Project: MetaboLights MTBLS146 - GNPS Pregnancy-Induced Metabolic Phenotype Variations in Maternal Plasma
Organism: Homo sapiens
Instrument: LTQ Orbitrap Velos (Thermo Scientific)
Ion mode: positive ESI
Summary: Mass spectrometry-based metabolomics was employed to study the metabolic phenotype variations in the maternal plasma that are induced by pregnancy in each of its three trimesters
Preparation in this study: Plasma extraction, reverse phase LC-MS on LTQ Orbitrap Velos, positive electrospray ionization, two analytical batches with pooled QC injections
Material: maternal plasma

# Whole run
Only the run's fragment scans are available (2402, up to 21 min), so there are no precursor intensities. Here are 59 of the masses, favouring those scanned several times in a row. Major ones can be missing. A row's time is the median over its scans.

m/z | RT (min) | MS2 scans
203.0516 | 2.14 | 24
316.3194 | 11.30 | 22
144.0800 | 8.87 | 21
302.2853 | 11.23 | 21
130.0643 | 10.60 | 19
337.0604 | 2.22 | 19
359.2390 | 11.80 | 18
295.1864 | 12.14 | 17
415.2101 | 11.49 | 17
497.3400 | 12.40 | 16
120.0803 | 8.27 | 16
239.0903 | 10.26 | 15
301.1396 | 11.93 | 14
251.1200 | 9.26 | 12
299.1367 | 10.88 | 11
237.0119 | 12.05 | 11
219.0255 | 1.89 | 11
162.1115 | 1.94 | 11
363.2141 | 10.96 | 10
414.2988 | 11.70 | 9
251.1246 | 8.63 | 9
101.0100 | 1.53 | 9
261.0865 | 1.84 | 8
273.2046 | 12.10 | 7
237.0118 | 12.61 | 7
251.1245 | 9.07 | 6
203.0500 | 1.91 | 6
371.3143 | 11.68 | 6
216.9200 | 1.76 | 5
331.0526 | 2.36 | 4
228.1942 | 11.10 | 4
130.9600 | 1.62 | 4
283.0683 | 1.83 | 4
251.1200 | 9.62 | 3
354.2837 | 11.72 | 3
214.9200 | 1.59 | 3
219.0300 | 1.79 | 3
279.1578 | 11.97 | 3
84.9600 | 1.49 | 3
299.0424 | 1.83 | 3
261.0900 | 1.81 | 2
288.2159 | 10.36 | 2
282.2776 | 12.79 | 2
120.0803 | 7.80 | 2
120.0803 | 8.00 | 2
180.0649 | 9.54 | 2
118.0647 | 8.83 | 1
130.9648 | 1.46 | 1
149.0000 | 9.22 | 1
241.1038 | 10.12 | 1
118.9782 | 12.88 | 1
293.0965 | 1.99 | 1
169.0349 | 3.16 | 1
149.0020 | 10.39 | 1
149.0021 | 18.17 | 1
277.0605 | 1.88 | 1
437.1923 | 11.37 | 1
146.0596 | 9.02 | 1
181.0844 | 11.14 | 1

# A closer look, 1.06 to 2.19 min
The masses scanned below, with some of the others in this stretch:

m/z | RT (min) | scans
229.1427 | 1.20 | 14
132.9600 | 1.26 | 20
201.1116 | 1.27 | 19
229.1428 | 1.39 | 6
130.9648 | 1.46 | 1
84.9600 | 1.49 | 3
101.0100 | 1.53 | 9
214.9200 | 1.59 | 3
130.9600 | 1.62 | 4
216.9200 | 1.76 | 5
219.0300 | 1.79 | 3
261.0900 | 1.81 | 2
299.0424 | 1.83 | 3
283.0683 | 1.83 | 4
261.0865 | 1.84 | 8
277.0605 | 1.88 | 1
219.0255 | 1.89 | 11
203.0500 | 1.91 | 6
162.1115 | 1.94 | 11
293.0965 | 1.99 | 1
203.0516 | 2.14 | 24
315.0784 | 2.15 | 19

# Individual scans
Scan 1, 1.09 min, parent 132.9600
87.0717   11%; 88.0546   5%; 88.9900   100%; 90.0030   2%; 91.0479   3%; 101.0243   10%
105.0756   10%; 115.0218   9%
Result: Reads as inorganic or metal-containing ion. This scan alone may not settle the call.

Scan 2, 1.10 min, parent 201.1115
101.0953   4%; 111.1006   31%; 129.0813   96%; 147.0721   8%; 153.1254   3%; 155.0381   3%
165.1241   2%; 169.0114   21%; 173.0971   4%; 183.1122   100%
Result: Ion formula probably C10H17O4+. This scan alone may not settle the call. Much of the strong signal is not assigned to this ion.

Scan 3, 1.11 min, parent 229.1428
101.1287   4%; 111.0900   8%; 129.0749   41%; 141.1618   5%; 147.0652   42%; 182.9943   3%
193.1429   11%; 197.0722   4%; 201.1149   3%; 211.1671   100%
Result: Ion formula probably C12H21O4+. This scan alone may not settle the call. Much of the strong signal is not assigned to this ion.

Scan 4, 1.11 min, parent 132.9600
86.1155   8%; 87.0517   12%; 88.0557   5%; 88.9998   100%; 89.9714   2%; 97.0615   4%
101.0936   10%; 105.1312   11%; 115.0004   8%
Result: Reads as inorganic or metal-containing ion. This scan alone may not settle the call.

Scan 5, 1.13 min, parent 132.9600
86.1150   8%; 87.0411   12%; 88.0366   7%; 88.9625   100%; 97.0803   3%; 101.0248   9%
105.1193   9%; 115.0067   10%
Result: Reads as inorganic or metal-containing ion. This scan alone may not settle the call.

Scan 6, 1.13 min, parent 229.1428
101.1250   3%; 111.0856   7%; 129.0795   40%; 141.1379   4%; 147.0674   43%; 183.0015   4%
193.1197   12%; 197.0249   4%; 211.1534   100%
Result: Ion formula C12H21O4+; adduct and structure open. This scan alone may not settle the call. Much of the strong signal is not assigned to this ion.

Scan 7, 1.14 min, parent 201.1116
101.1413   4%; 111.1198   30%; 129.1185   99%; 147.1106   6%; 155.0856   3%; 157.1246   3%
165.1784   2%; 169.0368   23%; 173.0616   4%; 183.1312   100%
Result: Ion formula probably C10H17O4+. This scan alone may not settle the call. Much of the strong signal is not assigned to this ion.

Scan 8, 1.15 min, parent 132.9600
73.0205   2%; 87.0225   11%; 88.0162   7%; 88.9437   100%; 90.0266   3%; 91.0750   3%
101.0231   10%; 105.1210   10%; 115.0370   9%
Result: Reads as inorganic or metal-containing ion. This scan alone may not settle the call.

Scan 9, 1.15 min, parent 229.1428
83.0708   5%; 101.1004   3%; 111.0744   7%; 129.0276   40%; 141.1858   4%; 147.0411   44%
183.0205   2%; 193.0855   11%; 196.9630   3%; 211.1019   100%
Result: Ion formula probably C12H21O4+. This scan alone may not settle the call. Much of the strong signal is not assigned to this ion.

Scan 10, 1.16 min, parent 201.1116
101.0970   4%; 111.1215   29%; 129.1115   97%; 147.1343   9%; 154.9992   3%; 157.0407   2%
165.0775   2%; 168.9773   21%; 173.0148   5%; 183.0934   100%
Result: Ion formula probably C10H17O4+. This scan alone may not settle the call. Much of the strong signal is not assigned to this ion.

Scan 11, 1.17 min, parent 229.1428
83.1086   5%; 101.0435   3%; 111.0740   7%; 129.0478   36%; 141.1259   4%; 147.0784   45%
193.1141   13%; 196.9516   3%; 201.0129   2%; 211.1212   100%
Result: Ion formula probably C12H21O4+. This scan alone may not settle the call. Much of the strong signal is not assigned to this ion.

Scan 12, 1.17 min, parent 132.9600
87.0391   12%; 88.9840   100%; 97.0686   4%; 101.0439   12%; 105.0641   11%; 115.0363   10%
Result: Reads as inorganic or metal-containing ion. This scan alone may not settle the call.

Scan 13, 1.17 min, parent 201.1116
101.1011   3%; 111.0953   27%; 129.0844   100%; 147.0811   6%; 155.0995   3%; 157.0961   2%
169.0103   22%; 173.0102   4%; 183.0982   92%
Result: Ion formula probably C10H17O4+. This scan alone may not settle the call. Much of the strong signal is not assigned to this ion.

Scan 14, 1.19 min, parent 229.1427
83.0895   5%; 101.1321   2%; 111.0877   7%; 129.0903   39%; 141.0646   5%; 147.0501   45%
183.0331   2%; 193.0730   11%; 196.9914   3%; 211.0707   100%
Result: Ion formula probably C12H21O4+. This scan alone may not settle the call. Much of the strong signal is not assigned to this ion.

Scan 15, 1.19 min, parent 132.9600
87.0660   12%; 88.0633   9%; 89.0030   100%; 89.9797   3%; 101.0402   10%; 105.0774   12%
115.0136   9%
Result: Reads as inorganic or metal-containing ion. This scan alone may not settle the call.

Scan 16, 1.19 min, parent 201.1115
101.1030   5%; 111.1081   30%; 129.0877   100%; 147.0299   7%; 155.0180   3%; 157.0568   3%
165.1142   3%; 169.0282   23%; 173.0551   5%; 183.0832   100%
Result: Ion formula probably C10H17O4+. This scan alone may not settle the call. Much of the strong signal is not assigned to this ion.

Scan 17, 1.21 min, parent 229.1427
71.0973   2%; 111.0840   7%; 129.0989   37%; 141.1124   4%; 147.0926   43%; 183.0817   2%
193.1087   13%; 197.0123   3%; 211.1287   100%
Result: Ion formula C12H21O4+; adduct and structure open. This scan alone may not settle the call.

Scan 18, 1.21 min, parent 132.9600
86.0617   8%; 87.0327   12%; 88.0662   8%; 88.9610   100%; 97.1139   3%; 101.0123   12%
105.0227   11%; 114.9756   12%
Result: Reads as inorganic or metal-containing ion. This scan alone may not settle the call.

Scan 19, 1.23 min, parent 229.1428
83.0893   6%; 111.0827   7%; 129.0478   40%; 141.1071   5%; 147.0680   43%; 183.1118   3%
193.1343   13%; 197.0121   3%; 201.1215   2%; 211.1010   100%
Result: Ion formula C12H21O4+; adduct and structure open. This scan alone may not settle the call. Much of the strong signal is not assigned to this ion.

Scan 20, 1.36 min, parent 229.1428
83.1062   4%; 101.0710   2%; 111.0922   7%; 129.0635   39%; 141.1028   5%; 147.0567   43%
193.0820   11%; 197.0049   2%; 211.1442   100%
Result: Ion formula probably C12H21O4+. This scan alone may not settle the call. Much of the strong signal is not assigned to this ion.

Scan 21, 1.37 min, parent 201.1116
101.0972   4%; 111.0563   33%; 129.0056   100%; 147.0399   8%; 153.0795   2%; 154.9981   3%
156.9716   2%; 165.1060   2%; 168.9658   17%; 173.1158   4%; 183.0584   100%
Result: Ion formula probably C10H17O4+. This scan alone may not settle the call. Much of the strong signal is not assigned to this ion.

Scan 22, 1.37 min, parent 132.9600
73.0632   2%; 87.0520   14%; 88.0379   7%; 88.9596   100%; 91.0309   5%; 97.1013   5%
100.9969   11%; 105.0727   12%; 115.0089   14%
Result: Reads as inorganic or metal-containing ion. This scan alone may not settle the call.

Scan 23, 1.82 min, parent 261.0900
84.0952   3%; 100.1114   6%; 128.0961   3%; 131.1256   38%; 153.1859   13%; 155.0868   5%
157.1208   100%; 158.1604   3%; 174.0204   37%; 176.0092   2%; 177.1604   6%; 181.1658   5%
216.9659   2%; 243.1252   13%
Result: Ion formula C8H18N2NaO4S+; adduct and structure open. This scan alone may not settle the call.

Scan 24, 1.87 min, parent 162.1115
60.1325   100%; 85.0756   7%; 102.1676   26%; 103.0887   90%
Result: Ion formula probably C7H16NO3+. This scan alone may not settle the call. Much of the strong signal is not assigned to this ion.

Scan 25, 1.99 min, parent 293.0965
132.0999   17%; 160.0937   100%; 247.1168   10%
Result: Ion formula C10H17N2O8+; adduct and structure open. This scan alone may not settle the call. Much of the strong signal is not assigned to this ion.

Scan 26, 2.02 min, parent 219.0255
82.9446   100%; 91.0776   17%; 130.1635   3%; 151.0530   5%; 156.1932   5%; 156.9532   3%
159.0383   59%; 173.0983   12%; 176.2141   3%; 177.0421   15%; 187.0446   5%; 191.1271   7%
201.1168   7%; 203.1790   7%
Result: Reads as inorganic or metal-containing ion. This scan alone may not settle the call.

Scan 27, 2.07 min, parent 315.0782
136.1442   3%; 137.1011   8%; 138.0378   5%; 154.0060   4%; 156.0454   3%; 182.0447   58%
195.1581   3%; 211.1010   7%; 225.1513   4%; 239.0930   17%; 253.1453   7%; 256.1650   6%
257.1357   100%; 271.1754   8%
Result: Ion formula probably C10H16N2NaO8+. Much of the strong signal is not assigned to this ion.

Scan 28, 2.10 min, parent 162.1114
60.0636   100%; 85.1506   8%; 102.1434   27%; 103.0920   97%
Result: Ion formula C7H16NO3+; adduct and structure open. This scan alone may not settle the call. Much of the strong signal is not assigned to this ion.

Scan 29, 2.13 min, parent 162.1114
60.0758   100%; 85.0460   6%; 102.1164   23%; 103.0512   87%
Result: Ion formula probably C7H16NO3+. This scan alone may not settle the call. Much of the strong signal is not assigned to this ion.

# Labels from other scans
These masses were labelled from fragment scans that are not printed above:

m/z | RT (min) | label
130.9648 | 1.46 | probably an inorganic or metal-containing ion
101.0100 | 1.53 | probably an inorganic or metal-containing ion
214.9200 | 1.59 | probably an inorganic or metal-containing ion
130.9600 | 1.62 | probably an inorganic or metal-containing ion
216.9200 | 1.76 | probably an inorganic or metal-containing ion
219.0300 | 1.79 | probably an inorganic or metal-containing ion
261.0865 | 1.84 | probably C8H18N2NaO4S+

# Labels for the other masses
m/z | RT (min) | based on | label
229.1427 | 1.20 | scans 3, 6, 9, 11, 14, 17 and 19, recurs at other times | tentatively C12H21O4+ (the spectrum may be mixed) (perhaps background, or a peak's tail)
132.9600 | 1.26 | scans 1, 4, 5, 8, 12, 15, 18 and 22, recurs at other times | probably an inorganic or metal-containing ion (perhaps background, or a peak's tail)
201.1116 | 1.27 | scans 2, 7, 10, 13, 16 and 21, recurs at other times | tentatively C10H17O4+ (the spectrum may be mixed) (perhaps background, or a peak's tail)
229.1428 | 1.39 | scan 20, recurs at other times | tentatively C12H21O4+ (the spectrum may be mixed) (perhaps background, or a peak's tail)
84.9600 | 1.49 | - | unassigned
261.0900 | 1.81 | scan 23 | probably C8H18N2NaO4S+
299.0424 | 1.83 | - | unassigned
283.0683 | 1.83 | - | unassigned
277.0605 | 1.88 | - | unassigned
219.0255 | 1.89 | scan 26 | probably an inorganic or metal-containing ion
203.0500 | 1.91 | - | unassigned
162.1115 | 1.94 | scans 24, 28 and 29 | tentatively C7H16NO3+ (the spectrum may be mixed)
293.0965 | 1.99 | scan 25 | probably C10H17N2O8+ (the spectrum may be mixed)
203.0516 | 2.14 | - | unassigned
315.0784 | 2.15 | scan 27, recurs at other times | tentatively C10H16N2NaO8+ (the spectrum may be mixed) (perhaps background, or a peak's tail)